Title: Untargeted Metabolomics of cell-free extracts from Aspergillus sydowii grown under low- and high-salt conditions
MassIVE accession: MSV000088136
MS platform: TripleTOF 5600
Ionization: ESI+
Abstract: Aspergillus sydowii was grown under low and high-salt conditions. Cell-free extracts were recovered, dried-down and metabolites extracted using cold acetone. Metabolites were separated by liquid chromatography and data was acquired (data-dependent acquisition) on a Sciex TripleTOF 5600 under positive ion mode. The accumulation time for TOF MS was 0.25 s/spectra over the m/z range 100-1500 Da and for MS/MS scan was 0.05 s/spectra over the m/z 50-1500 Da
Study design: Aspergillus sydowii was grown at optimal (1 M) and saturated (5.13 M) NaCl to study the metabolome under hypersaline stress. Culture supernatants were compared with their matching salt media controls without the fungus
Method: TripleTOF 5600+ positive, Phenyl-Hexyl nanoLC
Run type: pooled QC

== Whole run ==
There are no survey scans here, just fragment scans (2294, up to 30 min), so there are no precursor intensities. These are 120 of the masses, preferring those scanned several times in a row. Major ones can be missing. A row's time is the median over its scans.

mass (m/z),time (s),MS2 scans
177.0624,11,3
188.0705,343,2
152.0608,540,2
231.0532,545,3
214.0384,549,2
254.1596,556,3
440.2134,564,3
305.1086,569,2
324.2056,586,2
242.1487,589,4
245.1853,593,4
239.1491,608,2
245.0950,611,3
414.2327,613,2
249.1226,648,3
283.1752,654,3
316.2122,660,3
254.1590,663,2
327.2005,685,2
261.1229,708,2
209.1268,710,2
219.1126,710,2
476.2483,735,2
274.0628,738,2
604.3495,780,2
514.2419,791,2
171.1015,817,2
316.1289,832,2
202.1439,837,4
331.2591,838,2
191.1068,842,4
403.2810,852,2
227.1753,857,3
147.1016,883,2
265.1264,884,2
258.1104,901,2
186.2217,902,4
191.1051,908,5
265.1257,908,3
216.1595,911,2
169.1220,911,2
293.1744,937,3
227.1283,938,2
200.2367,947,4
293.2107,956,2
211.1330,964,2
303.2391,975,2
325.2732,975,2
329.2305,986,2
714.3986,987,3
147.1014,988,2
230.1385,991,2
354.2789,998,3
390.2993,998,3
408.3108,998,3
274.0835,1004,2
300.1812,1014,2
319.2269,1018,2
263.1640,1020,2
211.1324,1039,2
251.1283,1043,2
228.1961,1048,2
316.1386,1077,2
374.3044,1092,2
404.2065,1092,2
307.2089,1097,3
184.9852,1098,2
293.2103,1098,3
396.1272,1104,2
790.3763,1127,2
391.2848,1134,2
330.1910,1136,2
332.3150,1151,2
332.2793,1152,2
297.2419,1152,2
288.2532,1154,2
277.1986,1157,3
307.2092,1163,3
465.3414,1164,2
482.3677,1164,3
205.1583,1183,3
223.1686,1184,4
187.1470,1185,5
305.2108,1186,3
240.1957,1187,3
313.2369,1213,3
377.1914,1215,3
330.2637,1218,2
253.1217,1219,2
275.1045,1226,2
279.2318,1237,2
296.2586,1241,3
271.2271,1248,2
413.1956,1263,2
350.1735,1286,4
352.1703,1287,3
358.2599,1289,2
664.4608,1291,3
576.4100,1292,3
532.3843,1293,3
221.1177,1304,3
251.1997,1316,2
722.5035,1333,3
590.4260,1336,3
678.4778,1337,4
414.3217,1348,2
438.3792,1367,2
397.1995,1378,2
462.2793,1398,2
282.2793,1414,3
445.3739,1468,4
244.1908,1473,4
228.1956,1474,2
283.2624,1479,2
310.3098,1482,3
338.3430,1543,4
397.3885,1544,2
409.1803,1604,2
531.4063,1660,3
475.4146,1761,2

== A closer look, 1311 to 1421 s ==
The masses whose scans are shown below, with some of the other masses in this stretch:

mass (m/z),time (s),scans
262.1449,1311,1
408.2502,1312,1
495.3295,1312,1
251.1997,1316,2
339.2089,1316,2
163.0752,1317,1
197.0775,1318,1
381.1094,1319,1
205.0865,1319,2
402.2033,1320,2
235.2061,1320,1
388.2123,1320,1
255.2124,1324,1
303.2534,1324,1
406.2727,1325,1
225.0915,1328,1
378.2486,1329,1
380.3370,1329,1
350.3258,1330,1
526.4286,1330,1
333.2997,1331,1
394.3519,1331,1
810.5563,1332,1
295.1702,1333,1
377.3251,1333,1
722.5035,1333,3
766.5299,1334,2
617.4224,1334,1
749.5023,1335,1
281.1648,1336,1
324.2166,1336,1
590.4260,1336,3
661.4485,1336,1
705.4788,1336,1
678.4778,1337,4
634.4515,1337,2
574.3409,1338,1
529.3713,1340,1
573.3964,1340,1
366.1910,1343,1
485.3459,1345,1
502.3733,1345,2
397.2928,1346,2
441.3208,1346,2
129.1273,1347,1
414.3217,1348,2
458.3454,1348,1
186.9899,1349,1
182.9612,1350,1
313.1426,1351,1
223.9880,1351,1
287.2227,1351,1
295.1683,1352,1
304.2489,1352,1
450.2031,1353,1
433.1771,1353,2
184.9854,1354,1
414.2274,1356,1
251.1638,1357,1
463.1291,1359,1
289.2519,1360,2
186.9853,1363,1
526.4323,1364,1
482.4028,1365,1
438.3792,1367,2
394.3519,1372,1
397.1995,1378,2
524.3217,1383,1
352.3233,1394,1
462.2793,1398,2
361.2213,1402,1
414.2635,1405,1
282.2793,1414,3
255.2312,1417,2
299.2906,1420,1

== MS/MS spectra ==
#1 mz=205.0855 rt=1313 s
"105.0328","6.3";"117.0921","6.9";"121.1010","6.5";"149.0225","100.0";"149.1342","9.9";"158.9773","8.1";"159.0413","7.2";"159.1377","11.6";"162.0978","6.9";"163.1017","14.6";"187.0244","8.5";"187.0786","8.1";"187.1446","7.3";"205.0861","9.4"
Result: Ion C12H13O3+, likely [M+H]+ of C12H12O3; structure open.
Peak formulas, by exact mass:
105.0328 C7H5O+
121.1010 C9H13+ loss of C3O3
149.0225 C8H5O3+ loss of C4H8
205.0861 precursor

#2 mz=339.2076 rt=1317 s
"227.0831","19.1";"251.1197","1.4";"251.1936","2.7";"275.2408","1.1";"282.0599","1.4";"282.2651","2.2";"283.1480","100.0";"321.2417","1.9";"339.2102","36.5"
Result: Candidate ion formulas, none certain: C19H32O3P+ 0.11. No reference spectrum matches.

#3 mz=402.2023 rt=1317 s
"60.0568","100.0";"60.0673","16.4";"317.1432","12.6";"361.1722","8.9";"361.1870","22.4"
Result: Candidate ion formulas, none certain: C21H28N3O5+ 0.20. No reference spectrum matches.

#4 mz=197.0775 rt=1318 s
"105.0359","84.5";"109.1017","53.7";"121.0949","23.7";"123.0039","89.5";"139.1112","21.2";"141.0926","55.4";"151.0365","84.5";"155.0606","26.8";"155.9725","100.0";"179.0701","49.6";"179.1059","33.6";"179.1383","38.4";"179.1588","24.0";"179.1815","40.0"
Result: Ion formula probably C8H14NaO4+. This spectrum alone may not be enough to confirm it.

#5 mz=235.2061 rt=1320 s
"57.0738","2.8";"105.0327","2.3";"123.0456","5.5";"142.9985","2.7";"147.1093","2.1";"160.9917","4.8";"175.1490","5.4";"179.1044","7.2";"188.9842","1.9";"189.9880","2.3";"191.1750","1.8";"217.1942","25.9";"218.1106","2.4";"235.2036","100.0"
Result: Candidate ion formulas, none certain: C16H27O+ 0.79. Under C16H27O+: peaks explained: 217.1942 C16H25+, 175.1490 C13H19+. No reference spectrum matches.

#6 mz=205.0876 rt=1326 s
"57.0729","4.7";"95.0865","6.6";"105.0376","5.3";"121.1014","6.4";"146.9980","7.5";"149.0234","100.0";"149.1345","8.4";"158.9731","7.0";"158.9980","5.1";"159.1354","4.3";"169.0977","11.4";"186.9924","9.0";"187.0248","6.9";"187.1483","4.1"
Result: By mass alone: 95.0865 C7H11+. No formula scored well. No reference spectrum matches.

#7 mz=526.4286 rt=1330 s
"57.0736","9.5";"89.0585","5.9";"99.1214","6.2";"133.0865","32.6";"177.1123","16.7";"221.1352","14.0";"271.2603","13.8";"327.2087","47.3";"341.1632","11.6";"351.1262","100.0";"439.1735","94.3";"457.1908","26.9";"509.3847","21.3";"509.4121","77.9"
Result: Ion formula probably C27H60NO8+. This spectrum alone may not be enough to confirm it. Some main peaks are unassigned, so the spectrum may be mixed.

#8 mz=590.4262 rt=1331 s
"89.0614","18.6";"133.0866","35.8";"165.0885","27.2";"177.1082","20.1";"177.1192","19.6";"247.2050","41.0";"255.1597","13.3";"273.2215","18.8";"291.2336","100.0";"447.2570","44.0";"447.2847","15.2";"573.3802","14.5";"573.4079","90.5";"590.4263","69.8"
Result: Tentatively CCCCCCCCCc1ccc(OCCOCCOCCOCCOCCOCCOCCOCCO)cc1 or a related isomer (C31H56O9, [M+NH4]+).
Structure candidates for C31H56O9 [M+NH4]+, most likely first:
CCCCCCCCCc1ccc(OCCOCCOCCOCCOCCOCCOCCOCCO)cc1 (0.43)
CCCCCCC(C)(C)c1ccc(OCCOCCOCCOCCOCCOCCOCCOCCO)cc1 (0.11)
CCCCC(CCCC)c1ccc(OCCOCCOCCOCCOCCOCCOCCOCCO)cc1 (0.04)
CCC(C)CCC(CC)c1ccc(OCCOCCOCCOCCOCCOCCOCCOCCO)cc1 (0.04)
something else (0.38)
Peak formulas, by exact mass:
247.2050 C17H27O+
255.1597 C14H23O4+
273.2215 C19H29O+
291.2336 C19H31O2+
447.2570 C22H39O9+
590.4263 precursor

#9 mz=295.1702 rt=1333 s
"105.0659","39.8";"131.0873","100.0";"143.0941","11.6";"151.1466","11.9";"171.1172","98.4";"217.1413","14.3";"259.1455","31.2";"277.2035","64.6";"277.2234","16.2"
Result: Ion formula probably C20H23O2+.

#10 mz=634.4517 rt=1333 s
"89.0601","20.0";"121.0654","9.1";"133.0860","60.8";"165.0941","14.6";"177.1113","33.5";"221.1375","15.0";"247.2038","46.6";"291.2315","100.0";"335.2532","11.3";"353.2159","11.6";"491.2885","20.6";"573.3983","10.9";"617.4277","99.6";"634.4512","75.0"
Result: [M+NH4]+ of C33H60O10. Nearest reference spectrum Nonoxynol-9, CCCCCCCCCc1ccc(OCCOCCOCCOCCOCCOCCOCCOCCOCCO)cc1; the fit is partial, so an isomer is as likely.
Peak formulas, by exact mass:
89.0601 C4H9O2+
121.0654 C8H9O+
133.0860 C6H13O3+
177.1113 C8H17O4+
221.1375 C10H21O5+
291.2315 C19H31O2+
491.2885 C24H43O10+
617.4277 C33H61O10+ loss of NH3
634.4512 precursor

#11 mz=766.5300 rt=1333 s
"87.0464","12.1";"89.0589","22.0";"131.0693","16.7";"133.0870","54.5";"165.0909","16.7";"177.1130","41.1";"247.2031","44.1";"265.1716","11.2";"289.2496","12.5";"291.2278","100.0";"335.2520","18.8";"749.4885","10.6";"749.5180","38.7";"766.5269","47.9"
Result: The ion is C39H76NO13+.

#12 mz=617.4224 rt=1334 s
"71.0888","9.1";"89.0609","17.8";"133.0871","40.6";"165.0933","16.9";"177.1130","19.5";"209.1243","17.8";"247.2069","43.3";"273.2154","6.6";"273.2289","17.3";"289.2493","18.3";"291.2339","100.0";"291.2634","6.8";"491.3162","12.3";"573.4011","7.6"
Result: Appears at about the same time as scan 10, and together they fit one molecule, C33H60O10, as [M+NH4]+ there and [M+H]+ here. [M+H]+ of C33H60O10; best candidate, uncertain: Nonoxynol-9, CCCCCCCCCc1ccc(OCCOCCOCCOCCOCCOCCOCCOCCOCCO)cc1.
Structure candidates for C33H60O10 [M+H]+, most likely first:
Nonoxynol-9, CCCCCCCCCc1ccc(OCCOCCOCCOCCOCCOCCOCCOCCOCCO)cc1 (0.61)
something else (0.39)
Peak formulas, by exact mass:
89.0609 C4H9O2+
133.0871 C6H13O3+
177.1130 C8H17O4+
247.2069 C17H27O+
291.2339 C19H31O2+
573.4011 C31H57O9+ loss of C2H4O

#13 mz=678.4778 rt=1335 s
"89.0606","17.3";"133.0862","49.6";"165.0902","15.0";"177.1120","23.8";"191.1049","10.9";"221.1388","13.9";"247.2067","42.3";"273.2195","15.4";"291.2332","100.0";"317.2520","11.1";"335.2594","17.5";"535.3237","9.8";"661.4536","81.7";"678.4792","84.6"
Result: Ion C35H68NO11+, likely [M+NH4]+ of C35H64O11; structure open.
Structure candidates for C35H64O11 [M+NH4]+, most likely first:
CCCCCCCCCc1ccc(OCCOCCOCCOCCOCCOCCOCCOCCOCCOCCO)cc1 (0.27)
CCCCCCC(C)(C)c1ccc(OCCOCCOCCOCCOCCOCCOCCOCCOCCOCCO)cc1 (0.16)
CC(C)CC(C)CC(C)c1ccc(OCCOCCOCCOCCOCCOCCOCCOCCOCCOCCO)cc1 (0.04)
something else (0.53)
Peak formulas, by exact mass:
89.0606 C4H9O2+
133.0862 C6H13O3+
165.0902 C10H13O2+
177.1120 C8H17O4+
221.1388 C10H21O5+
247.2067 C17H27O+
291.2332 C19H31O2+
335.2594 C21H35O3+
661.4536 C35H65O11+ loss of NH3
678.4792 precursor

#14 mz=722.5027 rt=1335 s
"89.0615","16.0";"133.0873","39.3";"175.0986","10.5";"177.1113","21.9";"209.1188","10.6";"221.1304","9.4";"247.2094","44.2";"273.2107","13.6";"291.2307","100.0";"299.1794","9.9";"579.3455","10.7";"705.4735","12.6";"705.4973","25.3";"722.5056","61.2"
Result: Ion C37H72NO12+, likely [M+NH4]+ of C37H68O12; structure open. This scan alone may not settle the call.
Structure candidates for C37H68O12 [M+NH4]+, most likely first:
CCCCCCCCCc1ccc(OCCOCCOCCOCCOCCOCCOCCOCCOCCOCCOCCO)cc1 (0.44)
CCCCCCC(C)(C)c1ccc(OCCOCCOCCOCCOCCOCCOCCOCCOCCOCCOCCO)cc1 (0.07)
CCC(C)CCC(CC)c1ccc(OCCOCCOCCOCCOCCOCCOCCOCCOCCOCCOCCO)cc1 (0.05)
CCCCCC(C)(CC)c1ccc(OCCOCCOCCOCCOCCOCCOCCOCCOCCOCCOCCO)cc1 (0.04)
something else (0.40)
Peak formulas, by exact mass:
175.0986 C11H13NO+•
177.1113 C8H17O4+
209.1188 C12H17O3+
273.2107 C18H27NO+•
291.2307 C19H31O2+
299.1794 C23H23+
722.5056 precursor

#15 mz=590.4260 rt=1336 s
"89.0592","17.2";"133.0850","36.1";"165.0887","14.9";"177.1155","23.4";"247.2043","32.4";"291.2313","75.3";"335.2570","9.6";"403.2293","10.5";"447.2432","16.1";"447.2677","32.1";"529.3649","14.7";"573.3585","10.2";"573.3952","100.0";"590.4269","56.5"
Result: The ion is C31H60NO9+.
Peak formulas, by exact mass:
177.1155 C11H15NO+•
247.2043 C17H27O+
291.2313 C19H31O2+
529.3649 C28H51NO8+•
590.4269 precursor

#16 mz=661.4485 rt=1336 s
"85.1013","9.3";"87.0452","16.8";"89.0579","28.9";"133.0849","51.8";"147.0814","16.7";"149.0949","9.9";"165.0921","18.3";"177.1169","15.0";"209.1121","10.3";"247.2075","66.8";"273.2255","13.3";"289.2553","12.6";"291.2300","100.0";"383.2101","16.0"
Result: Elutes with scan 13, and the two masses fit one molecule, C35H64O11, as [M+NH4]+ there and [M+H]+ here. Tentatively CCCCCCCCCc1ccc(OCCOCCOCCOCCOCCOCCOCCOCCOCCOCCO)cc1 or a related isomer (C35H64O11, [M+H]+).
Structure candidates for C35H64O11 [M+H]+, most likely first:
CCCCCCCCCc1ccc(OCCOCCOCCOCCOCCOCCOCCOCCOCCOCCO)cc1 (0.35)
CCCCCCCCCc1ccccc1OCCOCCOCCOCCOCCOCCOCCOCCOCCOCCO (0.04)
something else (0.61)
Peak formulas, by exact mass:
85.1013 C6H13+
87.0452 C4H7O2+
133.0849 C6H13O3+
147.0814 C10H11O+
165.0921 C10H13O2+
247.2075 C17H27O+
291.2300 C19H31O2+

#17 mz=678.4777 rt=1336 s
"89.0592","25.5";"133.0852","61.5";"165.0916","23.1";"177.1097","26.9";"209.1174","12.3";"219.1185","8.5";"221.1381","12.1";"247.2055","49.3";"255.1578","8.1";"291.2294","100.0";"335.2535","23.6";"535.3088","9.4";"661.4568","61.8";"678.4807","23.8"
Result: Comes out with scan 16, and the two masses fit one molecule, C35H64O11, as [M+H]+ there and [M+NH4]+ here. The ion is then C35H68NO11+.
Peak formulas, by exact mass:
89.0592 C4H9O2+
133.0852 C6H13O3+
165.0916 C10H13O2+
209.1174 C12H17O3+
219.1185 C17H15+
221.1381 C10H21O5+
247.2055 C17H27O+
255.1578 C14H23O4+
535.3088 C26H47O11+
661.4568 C35H65O11+ loss of NH3
678.4807 precursor

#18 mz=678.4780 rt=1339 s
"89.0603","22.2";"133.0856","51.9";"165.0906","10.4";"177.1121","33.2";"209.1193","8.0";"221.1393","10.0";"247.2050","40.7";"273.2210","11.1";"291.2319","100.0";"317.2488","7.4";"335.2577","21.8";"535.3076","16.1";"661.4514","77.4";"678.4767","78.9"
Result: Appears at about the same time as scan 16, and together they fit one molecule, C35H64O11, as [M+H]+ there and [M+NH4]+ here. Tentatively CCCCCCCCCc1ccc(OCCOCCOCCOCCOCCOCCOCCOCCOCCOCCO)cc1 or a related isomer (C35H64O11, [M+NH4]+).
Structure candidates for C35H64O11 [M+NH4]+, most likely first:
CCCCCCCCCc1ccc(OCCOCCOCCOCCOCCOCCOCCOCCOCCOCCO)cc1 (0.27)
CCCCCCC(C)(C)c1ccc(OCCOCCOCCOCCOCCOCCOCCOCCOCCOCCO)cc1 (0.16)
CC(C)CC(C)CC(C)c1ccc(OCCOCCOCCOCCOCCOCCOCCOCCOCCOCCO)cc1 (0.04)
something else (0.53)
Peak formulas, by exact mass:
89.0603 C4H9O2+
133.0856 C6H13O3+
165.0906 C10H13O2+
177.1121 C8H17O4+
221.1393 C10H21O5+
247.2050 C17H27O+
273.2210 C19H29O+
291.2319 C19H31O2+
317.2488 C21H33O2+
335.2577 C21H35O3+
661.4514 C35H65O11+ loss of NH3
678.4767 precursor

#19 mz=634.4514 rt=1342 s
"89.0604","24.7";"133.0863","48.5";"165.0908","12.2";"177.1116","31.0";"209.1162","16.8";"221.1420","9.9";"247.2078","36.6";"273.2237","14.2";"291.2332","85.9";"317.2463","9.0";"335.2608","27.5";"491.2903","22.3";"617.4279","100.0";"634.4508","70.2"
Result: The ion is C33H64NO10+.
Peak formulas, by exact mass:
89.0604 C4H9O2+
133.0863 C6H13O3+
165.0908 C10H13O2+
177.1116 C8H17O4+
209.1162 C12H17O3+
273.2237 C19H29O+
291.2332 C19H31O2+
317.2463 C21H33O2+
617.4279 C33H61O10+ loss of NH3
634.4508 precursor

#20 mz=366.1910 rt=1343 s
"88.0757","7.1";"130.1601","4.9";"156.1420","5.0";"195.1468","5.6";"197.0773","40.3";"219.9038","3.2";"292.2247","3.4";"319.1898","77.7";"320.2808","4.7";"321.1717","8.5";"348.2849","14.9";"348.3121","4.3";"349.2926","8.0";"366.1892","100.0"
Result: Neutral losses: CH3NO to 321.1717. By mass alone: 130.1601 C8H20N+, 88.0757 C4H10NO+. No formula scored well. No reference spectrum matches.

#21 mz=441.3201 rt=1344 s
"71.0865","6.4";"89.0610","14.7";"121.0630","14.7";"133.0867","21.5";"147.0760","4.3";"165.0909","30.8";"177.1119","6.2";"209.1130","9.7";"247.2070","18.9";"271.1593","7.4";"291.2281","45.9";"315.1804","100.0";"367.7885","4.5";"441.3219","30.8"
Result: Ion C25H45O6+, likely [M+H]+ of C25H44O6; structure open.
Structure candidates for C25H44O6 [M+H]+, most likely first:
CCCCCCC(C)(C)c1ccc(OCCOCCOCCOCCOCCO)cc1 (0.23)
CCCCCCCCCc1ccc(OCCOCCOCCOCCOCCO)cc1 (0.22)
something else (0.55)
Peak formulas, by exact mass:
71.0865 C5H11+
165.0909 C10H13O2+
247.2070 C17H27O+
315.1804 C16H27O6+
441.3219 precursor

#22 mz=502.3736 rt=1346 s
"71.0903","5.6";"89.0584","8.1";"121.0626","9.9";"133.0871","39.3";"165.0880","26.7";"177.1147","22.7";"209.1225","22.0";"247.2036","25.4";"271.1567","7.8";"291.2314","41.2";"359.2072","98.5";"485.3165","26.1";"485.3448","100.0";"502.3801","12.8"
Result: Ion formula probably C27H52NO7+. This ion alone may not settle the call.
Peak formulas, by exact mass:
359.2072 C18H31O7+
485.3448 C27H49O7+ loss of NH3
502.3801 precursor

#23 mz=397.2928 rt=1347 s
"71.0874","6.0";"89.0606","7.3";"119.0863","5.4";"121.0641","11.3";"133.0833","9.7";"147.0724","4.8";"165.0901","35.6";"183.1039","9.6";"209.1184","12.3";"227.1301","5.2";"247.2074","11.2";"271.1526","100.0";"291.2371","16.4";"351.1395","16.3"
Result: Ion C23H41O5+, likely [M+H]+ of C23H40O5; structure open.
Structure candidates for C23H40O5 [M+H]+, most likely first:
CCCCCCC(C)(C)c1ccc(OCCOCCOCCOCCO)cc1 (0.25)
nonoxynol 4, CCCCCCCCCc1ccc(OCCOCCOCCOCCO)cc1 (0.19)
something else (0.56)
Peak formulas, by exact mass:
119.0863 C9H11+
121.0641 C8H9O+
165.0901 C10H13O2+
209.1184 C12H17O3+
247.2074 C17H27O+
271.1526 C14H23O5+

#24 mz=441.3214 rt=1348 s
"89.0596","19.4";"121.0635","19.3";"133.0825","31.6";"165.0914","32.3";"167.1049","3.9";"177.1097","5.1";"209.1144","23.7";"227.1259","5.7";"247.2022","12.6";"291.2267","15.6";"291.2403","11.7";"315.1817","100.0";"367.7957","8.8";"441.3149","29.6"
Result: Tentatively CCCCCCCCCc1ccc(OCCOCCOCCOCCOCCO)cc1 or a related isomer (C25H44O6, [M+H]+). This scan alone may not settle the call.
Structure candidates for C25H44O6 [M+H]+, most likely first:
CCCCCCCCCc1ccc(OCCOCCOCCOCCOCCO)cc1 (0.32)
CCCCCCC(C)(C)c1ccc(OCCOCCOCCOCCOCCO)cc1 (0.03)
something else (0.65)
Peak formulas, by exact mass:
165.0914 C10H13O2+
315.1817 C16H27O6+

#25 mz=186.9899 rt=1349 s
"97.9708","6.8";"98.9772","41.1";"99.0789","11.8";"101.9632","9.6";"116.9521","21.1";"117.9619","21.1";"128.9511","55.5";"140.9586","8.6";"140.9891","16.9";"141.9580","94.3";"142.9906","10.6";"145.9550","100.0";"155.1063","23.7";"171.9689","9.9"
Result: Likely inorganic or metal-containing ion.

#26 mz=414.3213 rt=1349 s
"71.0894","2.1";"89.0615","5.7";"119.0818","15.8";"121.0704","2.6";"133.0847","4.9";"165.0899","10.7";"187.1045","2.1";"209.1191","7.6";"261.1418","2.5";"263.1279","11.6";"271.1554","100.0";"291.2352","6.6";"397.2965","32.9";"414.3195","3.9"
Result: Elutes with scan 23, and the two masses fit one molecule, C23H40O5, as [M+H]+ there and [M+NH4]+ here. The ion is then C23H44NO5+.
Peak formulas, by exact mass:
271.1554 C14H23O5+
397.2965 C23H41O5+ loss of NH3
414.3195 precursor

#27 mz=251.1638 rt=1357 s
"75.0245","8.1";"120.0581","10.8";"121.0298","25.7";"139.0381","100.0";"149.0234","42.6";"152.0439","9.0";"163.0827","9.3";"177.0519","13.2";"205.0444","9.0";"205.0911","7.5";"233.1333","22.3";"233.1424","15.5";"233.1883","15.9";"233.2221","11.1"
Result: Ion C15H23O3+, likely [M+H]+ of C15H22O3; structure open.

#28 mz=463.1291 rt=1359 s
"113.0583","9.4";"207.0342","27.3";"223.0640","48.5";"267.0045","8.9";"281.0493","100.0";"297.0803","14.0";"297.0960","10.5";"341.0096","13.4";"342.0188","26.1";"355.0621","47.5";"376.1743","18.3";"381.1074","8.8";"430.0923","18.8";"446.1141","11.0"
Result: Likely siloxane background ion.

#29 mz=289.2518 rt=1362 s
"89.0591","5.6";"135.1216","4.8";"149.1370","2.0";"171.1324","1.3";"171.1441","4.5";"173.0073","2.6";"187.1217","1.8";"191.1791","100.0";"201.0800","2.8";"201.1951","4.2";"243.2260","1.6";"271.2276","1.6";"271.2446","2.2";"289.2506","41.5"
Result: Candidate ion formulas, none certain: C20H33O+ 0.67. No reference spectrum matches.

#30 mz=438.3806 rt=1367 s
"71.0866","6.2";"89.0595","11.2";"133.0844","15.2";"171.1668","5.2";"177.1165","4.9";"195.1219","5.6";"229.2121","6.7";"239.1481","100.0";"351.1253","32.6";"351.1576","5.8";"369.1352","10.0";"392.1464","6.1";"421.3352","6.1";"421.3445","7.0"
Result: Ion C23H52NO6+, likely [M+NH4]+ of C23H48O6; structure open.
Structure candidates for C23H48O6 [M+NH4]+, most likely first:
2-[2-[2-[2-(2-tridecoxyethoxy)ethoxy]ethoxy]ethoxy]ethanol, CCCCCCCCCCCCCOCCOCCOCCOCCOCCO (0.11)
CCCCCCCCCCCC(C)OCCOCCOCCOCCOCCO (in silico) (0.09)
something else (0.80)
Peak formulas, by exact mass:
71.0866 C5H11+
195.1219 C8H19O5+
239.1481 C10H23O6+

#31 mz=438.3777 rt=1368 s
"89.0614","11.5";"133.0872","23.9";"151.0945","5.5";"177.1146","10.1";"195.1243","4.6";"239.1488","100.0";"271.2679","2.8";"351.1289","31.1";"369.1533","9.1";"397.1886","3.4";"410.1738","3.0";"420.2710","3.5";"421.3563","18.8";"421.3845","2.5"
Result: Ion C23H52NO6+, likely [M+NH4]+ of C23H48O6; structure open.
Structure candidates for C23H48O6 [M+NH4]+, most likely first:
2-[2-[2-[2-(2-tridecoxyethoxy)ethoxy]ethoxy]ethoxy]ethanol, CCCCCCCCCCCCCOCCOCCOCCOCCOCCO (0.11)
CCCCCCCCCCCC(C)OCCOCCOCCOCCOCCO (in silico) (0.09)
something else (0.80)
Peak formulas, by exact mass:
195.1243 C8H19O5+
239.1488 C10H23O6+

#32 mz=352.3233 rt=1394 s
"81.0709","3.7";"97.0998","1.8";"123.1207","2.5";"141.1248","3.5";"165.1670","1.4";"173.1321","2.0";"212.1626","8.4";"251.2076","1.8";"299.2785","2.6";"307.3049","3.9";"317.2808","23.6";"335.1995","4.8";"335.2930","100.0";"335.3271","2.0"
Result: Candidate ion formulas, none certain: C22H42NO2+ 0.69. If right, neutral C22H41NO2, [M+H]+. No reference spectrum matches.

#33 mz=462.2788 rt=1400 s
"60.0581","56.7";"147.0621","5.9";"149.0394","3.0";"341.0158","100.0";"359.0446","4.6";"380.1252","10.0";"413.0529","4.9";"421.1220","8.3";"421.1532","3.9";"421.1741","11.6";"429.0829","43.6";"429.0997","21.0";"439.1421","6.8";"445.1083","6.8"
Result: Likely siloxane background ion. This scan alone may not settle the call.

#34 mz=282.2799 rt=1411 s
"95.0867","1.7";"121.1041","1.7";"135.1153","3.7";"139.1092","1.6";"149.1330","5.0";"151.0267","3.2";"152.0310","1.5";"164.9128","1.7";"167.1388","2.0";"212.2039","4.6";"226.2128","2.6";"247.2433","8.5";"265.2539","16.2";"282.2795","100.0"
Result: The ion is C18H36NO+.
Peak formulas, by exact mass:
95.0867 C7H11+
149.1330 C11H17+
247.2433 C18H31+ loss of H2O + NH3
265.2539 C18H33O+ loss of NH3
282.2795 precursor

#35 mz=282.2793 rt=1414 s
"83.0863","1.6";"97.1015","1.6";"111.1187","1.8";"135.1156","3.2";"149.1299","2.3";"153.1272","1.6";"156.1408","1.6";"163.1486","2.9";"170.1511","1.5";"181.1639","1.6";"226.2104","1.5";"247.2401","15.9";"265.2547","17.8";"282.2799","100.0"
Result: The ion is C18H36NO+. This scan alone may not settle the call.

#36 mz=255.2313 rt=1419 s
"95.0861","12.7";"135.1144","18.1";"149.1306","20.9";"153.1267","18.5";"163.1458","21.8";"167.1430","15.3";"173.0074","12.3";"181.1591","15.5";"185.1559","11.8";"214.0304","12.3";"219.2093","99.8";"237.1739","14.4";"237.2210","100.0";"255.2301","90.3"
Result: The ion is C16H31O2+. This scan alone may not settle the call.

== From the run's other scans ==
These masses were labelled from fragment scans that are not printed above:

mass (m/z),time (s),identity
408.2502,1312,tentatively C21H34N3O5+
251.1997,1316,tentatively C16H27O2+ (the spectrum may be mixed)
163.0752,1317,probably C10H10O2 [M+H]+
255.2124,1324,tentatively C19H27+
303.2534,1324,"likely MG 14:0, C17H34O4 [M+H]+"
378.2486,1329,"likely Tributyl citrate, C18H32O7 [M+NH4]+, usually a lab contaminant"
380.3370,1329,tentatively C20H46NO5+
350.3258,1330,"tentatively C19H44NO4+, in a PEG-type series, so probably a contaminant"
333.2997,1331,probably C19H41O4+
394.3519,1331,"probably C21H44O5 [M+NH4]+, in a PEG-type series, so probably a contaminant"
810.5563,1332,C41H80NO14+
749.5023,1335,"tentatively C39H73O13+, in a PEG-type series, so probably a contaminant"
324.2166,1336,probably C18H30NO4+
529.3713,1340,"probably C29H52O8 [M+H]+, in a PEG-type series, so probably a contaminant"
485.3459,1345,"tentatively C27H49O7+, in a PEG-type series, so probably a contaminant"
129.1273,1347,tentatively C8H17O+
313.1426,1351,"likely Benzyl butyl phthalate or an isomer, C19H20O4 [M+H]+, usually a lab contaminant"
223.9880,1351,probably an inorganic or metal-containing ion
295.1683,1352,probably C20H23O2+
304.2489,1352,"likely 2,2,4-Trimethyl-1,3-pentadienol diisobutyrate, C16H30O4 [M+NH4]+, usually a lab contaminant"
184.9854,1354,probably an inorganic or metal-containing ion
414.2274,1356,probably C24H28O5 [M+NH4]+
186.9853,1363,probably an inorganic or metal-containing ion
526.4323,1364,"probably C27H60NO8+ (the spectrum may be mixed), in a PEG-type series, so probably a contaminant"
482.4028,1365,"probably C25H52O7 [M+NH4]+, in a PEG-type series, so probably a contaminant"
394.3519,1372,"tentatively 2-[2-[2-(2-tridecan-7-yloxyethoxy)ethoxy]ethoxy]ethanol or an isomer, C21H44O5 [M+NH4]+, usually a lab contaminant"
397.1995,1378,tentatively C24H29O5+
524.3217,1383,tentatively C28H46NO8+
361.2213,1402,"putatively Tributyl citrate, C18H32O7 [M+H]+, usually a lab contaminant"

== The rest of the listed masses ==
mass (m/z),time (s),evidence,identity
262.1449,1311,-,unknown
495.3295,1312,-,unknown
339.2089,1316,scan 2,unknown
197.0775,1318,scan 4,tentatively C8H14NaO4+
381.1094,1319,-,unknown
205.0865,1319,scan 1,probably C12H12O3 [M+H]+
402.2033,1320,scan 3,unknown
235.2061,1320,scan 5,unknown
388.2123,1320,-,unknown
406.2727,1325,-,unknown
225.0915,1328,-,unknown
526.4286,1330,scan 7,tentatively C27H60NO8+ (the spectrum may be mixed)
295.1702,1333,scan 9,tentatively C20H23O2+
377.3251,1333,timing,"probably [M+H]+ of the molecule that gives 394.3519 (C21H44O5), in a PEG-type series, so probably a contaminant"
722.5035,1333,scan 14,probably C37H68O12 [M+NH4]+
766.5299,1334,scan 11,probably C39H76NO13+
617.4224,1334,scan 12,"tentatively Nonoxynol-9, C33H60O10 [M+H]+, usually a lab contaminant"
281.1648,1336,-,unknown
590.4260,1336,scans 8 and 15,"tentatively CCCCCCCCCc1ccc(OCCOCCOCCOCCOCCOCCOCCOCCO)cc1 or an isomer, C31H56O9 [M+NH4]+, usually a lab contaminant"
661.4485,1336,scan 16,"tentatively CCCCCCCCCc1ccc(OCCOCCOCCOCCOCCOCCOCCOCCOCCOCCO)cc1 or an isomer, C35H64O11 [M+H]+, usually a lab contaminant"
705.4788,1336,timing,probably [M+H]+ of the molecule that gives 722.5035 (C37H68O12)
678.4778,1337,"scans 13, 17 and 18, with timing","probably [M+NH4]+ of the molecule that gives 661.4485 (C35H64O11), usually a lab contaminant"
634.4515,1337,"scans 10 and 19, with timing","probably [M+NH4]+ of the molecule that gives 617.4224 (tentatively Nonoxynol-9), usually a lab contaminant"
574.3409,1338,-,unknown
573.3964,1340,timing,"probably [M+H]+ of the molecule that gives 590.4260 (tentatively CCCCCCCCCc1ccc(OCCOCCOCCOCCOCCOCCOCCOCCO)cc1 or an isomer), usually a lab contaminant"
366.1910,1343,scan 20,unknown
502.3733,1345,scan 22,tentatively C27H52NO7+
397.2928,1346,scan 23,"probably C23H40O5 [M+H]+, in a PEG-type series, so probably a contaminant"
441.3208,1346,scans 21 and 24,"tentatively CCCCCCCCCc1ccc(OCCOCCOCCOCCOCCO)cc1 or an isomer, C25H44O6 [M+H]+, usually a lab contaminant"
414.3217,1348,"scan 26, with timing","probably [M+NH4]+ of the molecule that gives 397.2928 (C23H40O5), in a PEG-type series, so probably a contaminant"
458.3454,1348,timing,"probably [M+NH4]+ of the molecule that gives 441.3208 (tentatively CCCCCCCCCc1ccc(OCCOCCOCCOCCOCCO)cc1 or an isomer), usually a lab contaminant"
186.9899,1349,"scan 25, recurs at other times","probably an inorganic or metal-containing ion (perhaps background, or a peak's tail)"
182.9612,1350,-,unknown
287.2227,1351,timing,"probably [M+H]+ of the molecule that gives 304.2489 (C16H30O4), usually a lab contaminant"
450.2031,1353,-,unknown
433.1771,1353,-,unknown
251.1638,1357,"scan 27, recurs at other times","probably C15H22O3 [M+H]+ (perhaps background, or a peak's tail)"
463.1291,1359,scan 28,probably a siloxane background ion
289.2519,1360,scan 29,unknown
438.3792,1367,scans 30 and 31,"probably C23H48O6 [M+NH4]+, in a PEG-type series, so probably a contaminant"
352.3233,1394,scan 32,unknown
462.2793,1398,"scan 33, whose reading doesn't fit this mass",unknown
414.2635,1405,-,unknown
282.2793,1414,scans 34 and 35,C18H36NO+
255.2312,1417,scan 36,probably C16H31O2+
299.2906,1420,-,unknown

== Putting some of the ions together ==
- At 1331 s, 2 masses probably come from one molecule, C21H44O5, in a PEG-type series, so probably a contaminant: 394.3519 [M+NH4]+ and 377.3251 [M+H]+.
- At 1333 s, 2 masses probably come from one molecule, C37H68O12: 722.5035 [M+NH4]+ and 705.4788 [M+H]+.
- At 1334 s, 2 masses probably come from one molecule, tentatively Nonoxynol-9 (C33H60O10), usually a lab contaminant: 617.4224 [M+H]+ and 634.4515 [M+NH4]+.
- At 1336 s, 2 masses probably come from one molecule, tentatively CCCCCCCCCc1ccc(OCCOCCOCCOCCOCCOCCOCCOCCO)cc1 or an isomer (C31H56O9), usually a lab contaminant: 590.4260 [M+NH4]+ and 573.3964 [M+H]+.
- At 1336 s, 2 masses probably come from one molecule, tentatively CCCCCCCCCc1ccc(OCCOCCOCCOCCOCCOCCOCCOCCOCCOCCO)cc1 or an isomer (C35H64O11), usually a lab contaminant: 661.4485 [M+H]+ and 678.4778 [M+NH4]+.
- At 1346 s, 2 masses probably come from one molecule, C23H40O5, in a PEG-type series, so probably a contaminant: 397.2928 [M+H]+ and 414.3217 [M+NH4]+.
- At 1346 s, 2 masses probably come from one molecule, tentatively CCCCCCCCCc1ccc(OCCOCCOCCOCCOCCO)cc1 or an isomer (C25H44O6), usually a lab contaminant: 441.3208 [M+H]+ and 458.3454 [M+NH4]+.
- At 1352 s, 2 masses probably come from one molecule, likely 2,2,4-Trimethyl-1,3-pentadienol diisobutyrate (C16H30O4), usually a lab contaminant: 304.2489 [M+NH4]+ and 287.2227 [M+H]+.